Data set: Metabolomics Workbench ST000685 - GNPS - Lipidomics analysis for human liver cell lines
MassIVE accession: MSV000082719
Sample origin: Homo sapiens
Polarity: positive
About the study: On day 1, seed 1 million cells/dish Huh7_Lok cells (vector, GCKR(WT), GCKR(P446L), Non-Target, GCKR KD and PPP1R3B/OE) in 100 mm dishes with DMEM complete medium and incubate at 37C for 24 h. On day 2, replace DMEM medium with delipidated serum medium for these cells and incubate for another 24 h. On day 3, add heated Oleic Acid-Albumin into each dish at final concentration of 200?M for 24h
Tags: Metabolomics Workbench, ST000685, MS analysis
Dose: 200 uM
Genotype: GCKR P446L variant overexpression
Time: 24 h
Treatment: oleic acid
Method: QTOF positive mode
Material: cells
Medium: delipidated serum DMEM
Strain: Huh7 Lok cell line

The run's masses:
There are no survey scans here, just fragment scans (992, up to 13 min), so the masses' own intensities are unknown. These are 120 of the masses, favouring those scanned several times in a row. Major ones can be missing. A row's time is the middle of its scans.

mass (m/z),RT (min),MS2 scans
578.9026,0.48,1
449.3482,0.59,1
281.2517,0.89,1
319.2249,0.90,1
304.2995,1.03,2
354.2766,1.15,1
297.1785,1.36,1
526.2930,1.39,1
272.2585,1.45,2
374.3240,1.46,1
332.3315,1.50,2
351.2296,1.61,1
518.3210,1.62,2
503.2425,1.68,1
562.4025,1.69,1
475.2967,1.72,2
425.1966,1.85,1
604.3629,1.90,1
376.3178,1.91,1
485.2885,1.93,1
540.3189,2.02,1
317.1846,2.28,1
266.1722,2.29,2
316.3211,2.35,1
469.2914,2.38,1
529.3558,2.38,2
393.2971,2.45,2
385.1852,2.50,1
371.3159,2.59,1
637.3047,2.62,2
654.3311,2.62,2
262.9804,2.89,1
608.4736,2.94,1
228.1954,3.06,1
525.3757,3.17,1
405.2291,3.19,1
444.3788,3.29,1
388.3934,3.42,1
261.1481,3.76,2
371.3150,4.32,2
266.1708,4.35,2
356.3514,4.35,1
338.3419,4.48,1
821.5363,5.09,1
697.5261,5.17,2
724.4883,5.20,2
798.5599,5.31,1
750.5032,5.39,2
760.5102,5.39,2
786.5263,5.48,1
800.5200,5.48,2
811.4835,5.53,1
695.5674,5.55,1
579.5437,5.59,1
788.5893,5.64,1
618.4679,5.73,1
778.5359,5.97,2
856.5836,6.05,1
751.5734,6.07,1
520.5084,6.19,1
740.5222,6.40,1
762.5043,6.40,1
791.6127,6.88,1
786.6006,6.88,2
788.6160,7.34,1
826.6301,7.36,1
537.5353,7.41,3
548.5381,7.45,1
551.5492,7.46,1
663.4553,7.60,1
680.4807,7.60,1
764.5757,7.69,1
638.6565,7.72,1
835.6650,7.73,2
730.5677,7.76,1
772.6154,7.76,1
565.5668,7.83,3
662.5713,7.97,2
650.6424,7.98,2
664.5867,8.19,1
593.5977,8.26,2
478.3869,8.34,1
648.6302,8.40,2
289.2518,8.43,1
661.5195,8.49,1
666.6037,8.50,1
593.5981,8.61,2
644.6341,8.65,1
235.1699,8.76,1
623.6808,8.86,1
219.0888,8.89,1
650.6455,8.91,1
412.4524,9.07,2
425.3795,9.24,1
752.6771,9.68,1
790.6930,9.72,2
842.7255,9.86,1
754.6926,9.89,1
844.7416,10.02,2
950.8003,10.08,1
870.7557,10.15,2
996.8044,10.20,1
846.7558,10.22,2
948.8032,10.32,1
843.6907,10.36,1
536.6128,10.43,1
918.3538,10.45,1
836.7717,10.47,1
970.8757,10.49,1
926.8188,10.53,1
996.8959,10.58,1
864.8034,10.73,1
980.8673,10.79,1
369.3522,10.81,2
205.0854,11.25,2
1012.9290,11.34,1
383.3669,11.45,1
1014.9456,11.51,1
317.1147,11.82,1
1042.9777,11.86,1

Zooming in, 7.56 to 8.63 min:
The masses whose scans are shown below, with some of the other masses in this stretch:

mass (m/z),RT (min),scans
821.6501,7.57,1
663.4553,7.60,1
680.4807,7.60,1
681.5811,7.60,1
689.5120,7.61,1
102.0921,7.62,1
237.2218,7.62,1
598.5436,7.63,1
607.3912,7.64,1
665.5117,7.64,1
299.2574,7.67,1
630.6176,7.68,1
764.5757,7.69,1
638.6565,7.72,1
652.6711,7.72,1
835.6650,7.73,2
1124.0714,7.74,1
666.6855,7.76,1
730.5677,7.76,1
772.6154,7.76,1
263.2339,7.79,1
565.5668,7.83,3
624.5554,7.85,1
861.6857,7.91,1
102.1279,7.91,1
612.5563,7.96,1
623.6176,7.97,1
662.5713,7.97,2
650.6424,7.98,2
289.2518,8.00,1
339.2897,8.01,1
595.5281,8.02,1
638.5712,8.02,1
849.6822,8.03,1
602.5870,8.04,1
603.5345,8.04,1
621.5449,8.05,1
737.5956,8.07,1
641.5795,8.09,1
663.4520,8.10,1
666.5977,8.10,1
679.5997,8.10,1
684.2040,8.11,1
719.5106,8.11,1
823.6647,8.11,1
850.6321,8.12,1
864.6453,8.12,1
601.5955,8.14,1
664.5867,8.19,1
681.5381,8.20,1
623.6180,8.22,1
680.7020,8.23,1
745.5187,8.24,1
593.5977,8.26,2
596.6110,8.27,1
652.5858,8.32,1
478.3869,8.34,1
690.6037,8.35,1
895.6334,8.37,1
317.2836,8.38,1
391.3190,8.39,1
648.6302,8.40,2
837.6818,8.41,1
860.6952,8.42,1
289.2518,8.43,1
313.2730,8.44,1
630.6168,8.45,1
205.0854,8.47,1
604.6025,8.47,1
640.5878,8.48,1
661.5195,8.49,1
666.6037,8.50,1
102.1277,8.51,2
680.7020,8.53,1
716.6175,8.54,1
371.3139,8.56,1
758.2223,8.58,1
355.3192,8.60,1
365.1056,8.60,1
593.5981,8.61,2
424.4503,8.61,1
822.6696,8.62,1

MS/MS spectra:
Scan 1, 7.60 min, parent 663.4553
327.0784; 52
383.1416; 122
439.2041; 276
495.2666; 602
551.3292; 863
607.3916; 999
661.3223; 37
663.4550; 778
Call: C42H63O4P, seen as [M+H]+. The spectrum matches Tris(2,4-di-tert-butylphenyl)phosphate, CC(C)(C)c1ccc(OP(=O)(Oc2ccc(C(C)(C)C)cc2C(C)(C)C)Oc2ccc(C(C)(C)C)cc2C(C)(C)C)c(C(C)(C)C)c1 (MSI level 2).
Peak assignments: m/z 383.1416 C22H24O4P+ | m/z 439.2041 C26H32O4P+ | m/z 495.2666 C30H40O4P+ | m/z 551.3292 C34H48O4P+ | m/z 607.3916 C38H56O4P+ | m/z 663.4550 C42H64O4P+ precursor

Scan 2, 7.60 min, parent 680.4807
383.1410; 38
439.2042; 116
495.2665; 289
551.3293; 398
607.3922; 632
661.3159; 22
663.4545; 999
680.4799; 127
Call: Elutes with scan 1, and the two masses fit one molecule, C42H63O4P, as [M+H]+ there and [M+NH4]+ here. [M+NH4]+ of C42H63O4P, probably Tris(2,4-di-tert-butylphenyl)phosphate, CC(C)(C)c1ccc(OP(=O)(Oc2ccc(C(C)(C)C)cc2C(C)(C)C)Oc2ccc(C(C)(C)C)cc2C(C)(C)C)c(C(C)(C)C)c1. (p = 0.73).
Structure candidates for C42H63O4P [M+NH4]+, most likely first: Tris(2,4-di-tert-butylphenyl)phosphate, CC(C)(C)c1ccc(OP(=O)(Oc2ccc(C(C)(C)C)cc2C(C)(C)C)Oc2ccc(C(C)(C)C)cc2C(C)(C)C)c(C(C)(C)C)c1: 0.73 | tris(3,5-ditert-butylphenyl) phosphate, CC(C)(C)c1cc(OP(=O)(Oc2cc(C(C)(C)C)cc(C(C)(C)C)c2)Oc2cc(C(C)(C)C)cc(C(C)(C)C)c2)cc(C(C)(C)C)c1: 0.04 | none of these: 0.23
Peak assignments: m/z 439.2042 C26H32O4P+ | m/z 495.2665 C30H40O4P+ | m/z 551.3293 C34H48O4P+ | m/z 607.3922 C38H56O4P+ | m/z 663.4545 C42H64O4P+ | m/z 680.4799 C42H67NO4P+ precursor

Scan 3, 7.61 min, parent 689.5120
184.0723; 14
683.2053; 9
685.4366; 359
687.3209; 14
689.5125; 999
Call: Ion formula C43H70NaO5+; adduct and structure open. This ion alone may not settle the call.

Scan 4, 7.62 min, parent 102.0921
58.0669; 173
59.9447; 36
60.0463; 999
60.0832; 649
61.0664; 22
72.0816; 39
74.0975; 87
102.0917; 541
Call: Best ion formula, uncertain: C5H12NO+.

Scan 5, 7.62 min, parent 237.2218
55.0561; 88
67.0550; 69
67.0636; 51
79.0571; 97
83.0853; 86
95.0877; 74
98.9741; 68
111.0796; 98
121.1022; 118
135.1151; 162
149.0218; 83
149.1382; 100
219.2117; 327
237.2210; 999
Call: Ion formula C16H29O+; adduct and structure open.

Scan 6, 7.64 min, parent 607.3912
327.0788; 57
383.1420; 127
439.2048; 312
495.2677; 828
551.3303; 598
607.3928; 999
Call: Likely formula C38H55O4P ([M+H]+, ion C38H56O4P+). (p = 0.87).
Structure candidates for C38H55O4P [M+H]+, most likely first: CC(C)(C)c1ccc(OP(=O)(Oc2ccc(C(C)(C)C)cc2C(C)(C)C)Oc2ccc(C(C)(C)C)cc2C(C)(C)C)cc1 (in silico): 0.16 | (2-tert-butylphenyl) bis(2,4-ditert-butylphenyl) phosphate, CC(C)(C)c1ccc(OP(=O)(Oc2ccccc2C(C)(C)C)Oc2ccc(C(C)(C)C)cc2C(C)(C)C)c(C(C)(C)C)c1: 0.04 | none of these: 0.80
Peak assignments: m/z 383.1420 C22H24O4P+ | m/z 439.2048 C26H32O4P+ | m/z 495.2677 C30H40O4P+ | m/z 551.3303 C34H48O4P+ | m/z 607.3928 C38H56O4P+ precursor

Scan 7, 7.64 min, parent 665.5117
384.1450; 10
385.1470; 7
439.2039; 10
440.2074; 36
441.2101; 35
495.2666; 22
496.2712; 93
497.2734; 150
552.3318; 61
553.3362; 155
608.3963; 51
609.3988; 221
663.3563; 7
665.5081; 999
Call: Ion formula C41H70NaO5+; adduct and structure open. This ion alone may not settle the call.

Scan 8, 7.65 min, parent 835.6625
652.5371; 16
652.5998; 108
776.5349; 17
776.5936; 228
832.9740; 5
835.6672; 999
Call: Probably SM 42:2;O2, C47H93N2O6P, as [M+Na]+. (p = 0.82).
Peak assignments: m/z 776.5936 C44H84NNaO6P+ | m/z 835.6672 C47H93N2NaO6P+ precursor

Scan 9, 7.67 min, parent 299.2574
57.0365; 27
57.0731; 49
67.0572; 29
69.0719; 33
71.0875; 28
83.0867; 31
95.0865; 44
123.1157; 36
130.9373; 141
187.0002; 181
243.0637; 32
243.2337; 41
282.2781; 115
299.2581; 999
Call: Best ion formula, uncertain: C18H35O3+.

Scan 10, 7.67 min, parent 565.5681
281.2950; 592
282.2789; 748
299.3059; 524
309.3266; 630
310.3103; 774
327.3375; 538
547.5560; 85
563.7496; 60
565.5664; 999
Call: [M+H]+ of C36H72N2O2; probably N-[2-(hexadecanoylamino)ethyl]octadecanamide, CCCCCCCCCCCCCCCCCC(=O)NCCNC(=O)CCCCCCCCCCCCCCC or a near isomer. (p = 0.73).
Peak assignments: m/z 281.2950 C18H37N2+ | m/z 282.2789 C18H36NO+ | m/z 299.3059 C18H39N2O+ | m/z 309.3266 C20H41N2+ | m/z 310.3103 C20H40NO+ | m/z 327.3375 C20H43N2O+ | m/z 547.5560 C36H71N2O+ | m/z 565.5664 C36H73N2O2+ precursor

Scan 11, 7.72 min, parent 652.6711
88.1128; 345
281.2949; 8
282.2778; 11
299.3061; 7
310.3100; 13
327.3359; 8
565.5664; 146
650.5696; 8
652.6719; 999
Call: Low-mass fragments fit 88.1128 C5H14N+. Ranked ion formulas (unconfirmed): C46H86N+, score 0.18; C41H86N3O2+, score 0.09. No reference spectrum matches.

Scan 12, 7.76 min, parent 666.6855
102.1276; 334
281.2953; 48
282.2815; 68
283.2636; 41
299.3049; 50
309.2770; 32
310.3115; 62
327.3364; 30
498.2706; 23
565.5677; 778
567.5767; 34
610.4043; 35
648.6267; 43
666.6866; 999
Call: Low-mass fragments fit 102.1276 C6H16N+. Ranked ion formulas (unconfirmed): C42H88N3O2+, score 0.11. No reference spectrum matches.

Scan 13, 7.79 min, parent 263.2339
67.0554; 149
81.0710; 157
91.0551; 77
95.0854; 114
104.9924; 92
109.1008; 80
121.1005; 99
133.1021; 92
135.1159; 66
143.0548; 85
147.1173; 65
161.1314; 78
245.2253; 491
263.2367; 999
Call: No confident formula. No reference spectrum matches.

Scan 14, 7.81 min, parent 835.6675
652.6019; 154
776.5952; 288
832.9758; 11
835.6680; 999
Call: Probably SM 42:2;O2, C47H93N2O6P, as [M+Na]+. (p = 0.82).
Peak assignments: m/z 776.5952 C44H84NNaO6P+ | m/z 835.6680 C47H93N2NaO6P+ precursor

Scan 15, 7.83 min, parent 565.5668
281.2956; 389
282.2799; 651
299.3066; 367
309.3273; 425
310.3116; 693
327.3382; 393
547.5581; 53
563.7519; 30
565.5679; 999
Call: [M+H]+ of C36H72N2O2; probably N-[2-(hexadecanoylamino)ethyl]octadecanamide, CCCCCCCCCCCCCCCCCC(=O)NCCNC(=O)CCCCCCCCCCCCCCC or a near isomer. (p = 0.73). Likely class: Fatty Acyls.
Peak assignments: m/z 281.2956 C18H37N2+ | m/z 282.2799 C18H36NO+ | m/z 299.3066 C18H39N2O+ | m/z 309.3273 C20H41N2+ | m/z 310.3116 C20H40NO+ | m/z 327.3382 C20H43N2O+ | m/z 547.5581 C36H71N2O+ | m/z 565.5679 C36H73N2O2+ precursor

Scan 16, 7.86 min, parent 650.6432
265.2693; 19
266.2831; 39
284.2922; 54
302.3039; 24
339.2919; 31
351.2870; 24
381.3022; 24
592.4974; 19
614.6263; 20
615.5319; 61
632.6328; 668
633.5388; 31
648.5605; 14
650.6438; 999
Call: A weak lead: Cer 42:1;O2, C42H83NO3, [M+H]+. A better scan would help confirm this. (p = 0.60).
Peak assignments: m/z 266.2831 C18H36N+ | m/z 632.6328 C42H82NO2+ | m/z 650.6438 C42H84NO3+ precursor

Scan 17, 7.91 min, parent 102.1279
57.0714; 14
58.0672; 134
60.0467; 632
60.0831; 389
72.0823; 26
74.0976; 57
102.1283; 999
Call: Best ion formula, uncertain: C6H16N+.

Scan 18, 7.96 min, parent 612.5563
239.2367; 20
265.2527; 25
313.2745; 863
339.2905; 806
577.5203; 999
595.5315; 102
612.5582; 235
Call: The fragments point to diacylglycerol: DG 16:0_18:1, C37H70O5, [M+NH4]+.
Peak assignments: m/z 313.2745 C19H37O3+ | m/z 339.2905 C21H39O3+ | m/z 577.5203 C37H69O4+ | m/z 595.5315 C37H71O5+ | m/z 612.5582 C37H74NO5+ precursor

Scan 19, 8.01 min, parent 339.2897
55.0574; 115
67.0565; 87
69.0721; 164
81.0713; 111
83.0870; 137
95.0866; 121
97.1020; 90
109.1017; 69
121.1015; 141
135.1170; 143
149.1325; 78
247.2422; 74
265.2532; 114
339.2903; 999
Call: Ion formula C21H39O3+; adduct and structure open. Possibly formed in the source. (p = 1.00).
Peak assignments: m/z 95.0866 C7H11+ | m/z 97.1020 C7H13+ | m/z 109.1017 C8H13+ | m/z 121.1015 C9H13+ | m/z 135.1170 C10H15+ | m/z 149.1325 C11H17+ | m/z 247.2422 C18H31+ | m/z 265.2532 C18H33O+ | m/z 339.2903 C21H39O3+ precursor

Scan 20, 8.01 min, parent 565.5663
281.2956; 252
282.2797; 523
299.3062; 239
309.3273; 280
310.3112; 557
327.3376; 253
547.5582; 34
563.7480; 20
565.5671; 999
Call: [M+H]+ of C36H72N2O2; probably N-[2-(hexadecanoylamino)ethyl]octadecanamide, CCCCCCCCCCCCCCCCCC(=O)NCCNC(=O)CCCCCCCCCCCCCCC or a near isomer. (p = 0.73).
Peak assignments: m/z 281.2956 C18H37N2+ | m/z 282.2797 C18H36NO+ | m/z 299.3062 C18H39N2O+ | m/z 309.3273 C20H41N2+ | m/z 310.3112 C20H40NO+ | m/z 327.3376 C20H43N2O+ | m/z 547.5582 C36H71N2O+ | m/z 565.5671 C36H73N2O2+ precursor

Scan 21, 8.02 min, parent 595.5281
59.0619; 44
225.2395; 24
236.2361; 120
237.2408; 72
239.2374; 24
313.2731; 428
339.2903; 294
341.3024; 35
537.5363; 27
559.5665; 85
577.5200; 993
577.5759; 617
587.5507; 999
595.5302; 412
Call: Comes out with scan 18, and the two masses fit one molecule, C37H70O5, as [M+NH4]+ there and [M+H]+ here. The ion is then C37H71O5+.

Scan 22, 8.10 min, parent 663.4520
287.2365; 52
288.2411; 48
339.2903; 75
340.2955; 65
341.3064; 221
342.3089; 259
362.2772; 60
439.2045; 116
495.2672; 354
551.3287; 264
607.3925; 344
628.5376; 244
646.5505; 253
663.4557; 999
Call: Best ion formula, uncertain: C42H64O4P+. A better scan would help confirm this.

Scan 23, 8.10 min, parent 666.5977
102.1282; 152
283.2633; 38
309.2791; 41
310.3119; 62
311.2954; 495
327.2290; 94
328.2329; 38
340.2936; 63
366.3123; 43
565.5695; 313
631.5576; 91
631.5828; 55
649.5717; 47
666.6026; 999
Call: Mass differences fit H2O + NH3 to 631.5576. Low-mass fragments fit 102.1282 C6H16N+. No confident formula. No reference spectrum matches.

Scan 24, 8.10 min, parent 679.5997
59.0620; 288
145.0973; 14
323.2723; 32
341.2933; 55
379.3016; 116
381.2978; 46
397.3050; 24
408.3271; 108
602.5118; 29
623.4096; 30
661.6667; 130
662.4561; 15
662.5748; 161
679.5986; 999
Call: Ion formula C41H79N2O5+; adduct and structure open. This ion alone may not settle the call.

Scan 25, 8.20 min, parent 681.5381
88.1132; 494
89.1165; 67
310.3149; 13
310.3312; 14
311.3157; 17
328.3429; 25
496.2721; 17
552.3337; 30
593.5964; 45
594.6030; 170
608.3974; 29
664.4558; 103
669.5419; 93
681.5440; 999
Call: Best ion formula, uncertain: C42H74NaO5+. This ion alone may not settle the call.

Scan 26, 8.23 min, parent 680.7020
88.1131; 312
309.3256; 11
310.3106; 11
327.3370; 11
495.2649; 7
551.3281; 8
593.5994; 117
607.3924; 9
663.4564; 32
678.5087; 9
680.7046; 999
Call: Low-mass fragments fit 88.1131 C5H14N+. Ranked ion formulas (unconfirmed): C48H90N+, score 0.19; C43H90N3O2+, score 0.09. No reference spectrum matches.

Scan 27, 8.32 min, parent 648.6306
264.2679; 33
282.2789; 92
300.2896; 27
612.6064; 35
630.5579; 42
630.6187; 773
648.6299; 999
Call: A weak lead: Cer 42:2;O2, C42H81NO3, [M+H]+. (p = 0.54).
Peak assignments: m/z 264.2679 C18H34N+ | m/z 282.2789 C18H36NO+ | m/z 612.6064 C42H78NO+ | m/z 630.6187 C42H80NO2+ | m/z 648.6299 C42H82NO3+ precursor

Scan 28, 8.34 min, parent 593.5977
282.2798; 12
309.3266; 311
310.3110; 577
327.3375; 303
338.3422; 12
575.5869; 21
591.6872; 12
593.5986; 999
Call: [M+H]+ of C38H76N2O2; probably CCCCCCCCCCCCCCCCCC(=O)NCCNC(=O)CCCCCCCCCCCCCCCCC or a near isomer. (p = 0.74). Likely class: Fatty Acyls.
Peak assignments: m/z 309.3266 C20H41N2+ | m/z 310.3110 C20H40NO+ | m/z 327.3375 C20H43N2O+ | m/z 593.5986 C38H77N2O2+ precursor

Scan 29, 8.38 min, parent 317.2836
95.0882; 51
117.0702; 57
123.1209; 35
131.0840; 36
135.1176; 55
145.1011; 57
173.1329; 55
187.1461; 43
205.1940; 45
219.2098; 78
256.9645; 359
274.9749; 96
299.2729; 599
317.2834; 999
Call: Best ion formula, uncertain: C22H37O+. (p = 0.70).
Peak assignments: m/z 117.0702 C9H9+ | m/z 135.1176 C10H15+ | m/z 145.1011 C11H13+ | m/z 173.1329 C13H17+ | m/z 205.1940 C15H25+ | m/z 219.2098 C16H27+ | m/z 299.2729 C22H35+ | m/z 317.2834 C22H37O+ precursor

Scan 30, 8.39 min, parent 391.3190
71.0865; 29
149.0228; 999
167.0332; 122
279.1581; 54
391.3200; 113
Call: Best ion formula, uncertain: C25H43O3+. A better scan would help confirm this.

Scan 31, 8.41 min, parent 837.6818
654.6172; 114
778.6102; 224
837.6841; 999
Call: [M+Na]+ of SM 42:1;O2, C47H95N2O6P. (p = 0.94).
Peak assignments: m/z 778.6102 C44H86NNaO6P+ | m/z 837.6841 C47H95N2NaO6P+ precursor

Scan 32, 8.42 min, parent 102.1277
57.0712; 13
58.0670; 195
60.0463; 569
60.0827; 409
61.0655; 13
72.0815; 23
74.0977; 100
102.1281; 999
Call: Best ion formula, uncertain: C6H16N+.

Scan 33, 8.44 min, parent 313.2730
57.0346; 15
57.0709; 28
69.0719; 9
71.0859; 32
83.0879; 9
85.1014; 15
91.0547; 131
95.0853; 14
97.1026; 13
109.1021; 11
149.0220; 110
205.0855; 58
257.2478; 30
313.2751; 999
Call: A weak lead: MG 16:0, C19H38O4, [M+H-H2O]+. (p = 0.66).
Peak assignments: m/z 57.0346 C3H5O+ | m/z 57.0709 C4H9+ | m/z 71.0859 C5H11+ | m/z 85.1014 C6H13+ | m/z 91.0547 C7H7+ | m/z 95.0853 C7H11+ | m/z 109.1021 C8H13+ | m/z 257.2478 C16H33O2+ | m/z 313.2751 C19H37O3+ precursor

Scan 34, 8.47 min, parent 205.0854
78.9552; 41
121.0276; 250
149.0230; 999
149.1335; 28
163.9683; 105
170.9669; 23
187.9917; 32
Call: [M+H-H2O]+ of C12H14O4; probably Monobutyl phthalate, CCCCOC(=O)c1ccccc1C(=O)O or a near isomer. (p = 0.82).
Structure candidates for C12H14O4 [M+H-H2O]+, most likely first: Monobutyl phthalate, CCCCOC(=O)c1ccccc1C(=O)O: 0.39 | none of these: 0.61
Peak assignments: m/z 121.0276 C7H5O2+ | m/z 149.0230 C8H5O3+

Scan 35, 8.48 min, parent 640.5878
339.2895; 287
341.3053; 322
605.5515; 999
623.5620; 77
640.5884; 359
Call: Fragments are those of a diacylglycerol. Mass fits DG 18:0_18:1, C39H74O5, as [M+NH4]+.
Peak assignments: m/z 339.2895 C21H39O3+ | m/z 341.3053 C21H41O3+ | m/z 605.5515 C39H73O4+ | m/z 623.5620 C39H75O5+ | m/z 640.5884 C39H78NO5+ precursor

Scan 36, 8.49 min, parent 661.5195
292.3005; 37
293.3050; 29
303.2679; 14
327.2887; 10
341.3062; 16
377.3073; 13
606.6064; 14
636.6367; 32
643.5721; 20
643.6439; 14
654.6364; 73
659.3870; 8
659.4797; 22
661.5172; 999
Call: Appears at about the same time as scan 35, and together they fit one molecule, C39H74O5, as [M+NH4]+ there and [M+K]+ here. The ion is then C39H74KO5+.

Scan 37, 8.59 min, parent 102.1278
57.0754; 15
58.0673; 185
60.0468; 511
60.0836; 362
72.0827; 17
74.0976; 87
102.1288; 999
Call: Best ion formula, uncertain: C6H16N+.

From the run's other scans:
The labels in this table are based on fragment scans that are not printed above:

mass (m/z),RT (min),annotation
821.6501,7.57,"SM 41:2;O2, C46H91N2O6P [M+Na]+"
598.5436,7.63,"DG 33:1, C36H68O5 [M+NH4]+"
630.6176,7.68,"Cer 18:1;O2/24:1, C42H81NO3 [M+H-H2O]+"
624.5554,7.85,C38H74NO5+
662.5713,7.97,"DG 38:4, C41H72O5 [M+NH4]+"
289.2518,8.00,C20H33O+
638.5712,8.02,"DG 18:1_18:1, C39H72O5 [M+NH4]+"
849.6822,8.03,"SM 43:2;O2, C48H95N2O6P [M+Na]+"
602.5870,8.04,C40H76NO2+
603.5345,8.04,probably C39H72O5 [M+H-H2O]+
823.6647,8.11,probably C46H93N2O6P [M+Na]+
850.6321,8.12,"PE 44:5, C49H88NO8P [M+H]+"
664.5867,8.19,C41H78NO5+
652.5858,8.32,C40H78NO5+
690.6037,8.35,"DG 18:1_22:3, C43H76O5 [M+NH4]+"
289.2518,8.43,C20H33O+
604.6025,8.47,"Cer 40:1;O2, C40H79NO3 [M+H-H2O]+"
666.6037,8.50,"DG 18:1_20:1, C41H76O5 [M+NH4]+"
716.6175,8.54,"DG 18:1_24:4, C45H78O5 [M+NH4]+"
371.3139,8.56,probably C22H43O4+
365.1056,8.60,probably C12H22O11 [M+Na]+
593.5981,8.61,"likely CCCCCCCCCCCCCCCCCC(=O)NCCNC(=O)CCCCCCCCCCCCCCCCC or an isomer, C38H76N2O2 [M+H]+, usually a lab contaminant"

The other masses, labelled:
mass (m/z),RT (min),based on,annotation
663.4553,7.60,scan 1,"putatively Tris(2,4-di-tert-butylphenyl)phosphate, C42H63O4P [M+H]+, usually a lab contaminant"
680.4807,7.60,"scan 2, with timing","probably [M+NH4]+ of the molecule that gives 663.4553 (putatively Tris(2,4-di-tert-butylphenyl)phosphate), usually a lab contaminant"
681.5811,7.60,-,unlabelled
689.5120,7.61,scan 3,probably C43H70NaO5+
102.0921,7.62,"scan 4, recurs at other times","tentatively C5H12NO+ (perhaps background, or a peak's tail)"
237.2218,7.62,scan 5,probably C16H29O+
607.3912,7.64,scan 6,probably C38H55O4P [M+H]+
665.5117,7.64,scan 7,probably C41H70NaO5+
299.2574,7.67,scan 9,tentatively C18H35O3+
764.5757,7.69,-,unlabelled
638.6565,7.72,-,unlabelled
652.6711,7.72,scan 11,unlabelled
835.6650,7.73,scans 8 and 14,"likely SM 42:2;O2, C47H93N2O6P [M+Na]+"
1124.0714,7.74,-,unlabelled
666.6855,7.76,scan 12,unlabelled
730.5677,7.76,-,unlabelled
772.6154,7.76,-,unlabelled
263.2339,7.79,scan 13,unlabelled
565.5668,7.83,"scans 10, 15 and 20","likely N-[2-(hexadecanoylamino)ethyl]octadecanamide or an isomer, C36H72N2O2 [M+H]+, usually a lab contaminant"
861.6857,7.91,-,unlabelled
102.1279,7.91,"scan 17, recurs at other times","tentatively C6H16N+ (perhaps background, or a peak's tail)"
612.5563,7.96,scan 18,"DG 16:0_18:1, C37H70O5 [M+NH4]+"
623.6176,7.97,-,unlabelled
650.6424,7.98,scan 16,"tentatively Cer 42:1;O2, C42H83NO3 [M+H]+"
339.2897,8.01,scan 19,C21H39O3+
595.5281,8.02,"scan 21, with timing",probably [M+H]+ of the molecule that gives 612.5563 (DG 16:0_18:1)
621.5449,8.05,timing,probably [M+H]+ of the molecule that gives 638.5712 (DG 18:1_18:1)
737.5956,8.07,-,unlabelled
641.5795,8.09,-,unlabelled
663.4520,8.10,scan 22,tentatively C42H64O4P+
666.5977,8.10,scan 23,unlabelled
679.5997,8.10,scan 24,probably C41H79N2O5+
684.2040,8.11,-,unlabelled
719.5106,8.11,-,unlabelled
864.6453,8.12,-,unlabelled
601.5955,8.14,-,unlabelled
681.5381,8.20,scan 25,tentatively C42H74NaO5+
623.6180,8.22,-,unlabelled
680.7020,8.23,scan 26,unlabelled
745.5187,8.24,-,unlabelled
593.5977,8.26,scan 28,"likely CCCCCCCCCCCCCCCCCC(=O)NCCNC(=O)CCCCCCCCCCCCCCCCC or an isomer, C38H76N2O2 [M+H]+, usually a lab contaminant"
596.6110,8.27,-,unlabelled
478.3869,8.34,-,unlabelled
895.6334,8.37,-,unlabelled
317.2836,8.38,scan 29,tentatively C22H37O+
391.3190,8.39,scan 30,tentatively C25H43O3+
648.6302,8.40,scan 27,"tentatively Cer 42:2;O2, C42H81NO3 [M+H]+"
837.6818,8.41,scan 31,"SM 42:1;O2, C47H95N2O6P [M+Na]+"
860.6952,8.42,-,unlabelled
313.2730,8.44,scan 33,"tentatively MG 16:0, C19H38O4 [M+H-H2O]+"
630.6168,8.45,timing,probably [M+H-H2O]+ of the molecule that gives 648.6302 (tentatively Cer 42:2;O2)
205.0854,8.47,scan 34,"likely Monobutyl phthalate or an isomer, C12H14O4 [M+H-H2O]+, usually a lab contaminant"
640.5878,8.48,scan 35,"DG 18:0_18:1, C39H74O5 [M+NH4]+"
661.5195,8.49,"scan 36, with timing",probably [M+K]+ of the molecule that gives 640.5878 (DG 18:0_18:1)
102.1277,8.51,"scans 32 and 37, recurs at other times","tentatively C6H16N+ (perhaps background, or a peak's tail)"
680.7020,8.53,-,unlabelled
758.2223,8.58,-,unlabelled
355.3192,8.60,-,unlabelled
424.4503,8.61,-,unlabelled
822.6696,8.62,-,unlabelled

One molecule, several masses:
- At 7.60 min, 2 masses probably come from one molecule, putatively Tris(2,4-di-tert-butylphenyl)phosphate (C42H63O4P), usually a lab contaminant: 663.4553 [M+H]+ and 680.4807 [M+NH4]+.
- At 7.96 min, 2 masses probably come from one molecule, DG 16:0_18:1 (C37H70O5): 612.5563 [M+NH4]+ and 595.5281 [M+H]+.
- At 8.02 min, 2 masses probably come from one molecule, DG 18:1_18:1 (C39H72O5): 638.5712 [M+NH4]+ and 621.5449 [M+H]+.
- At 8.40 min, 2 masses probably come from one molecule, tentatively Cer 42:2;O2 (C42H81NO3): 648.6302 [M+H]+ and 630.6168 [M+H-H2O]+.
- At 8.48 min, 2 masses probably come from one molecule, DG 18:0_18:1 (C39H74O5): 640.5878 [M+NH4]+ and 661.5195 [M+K]+.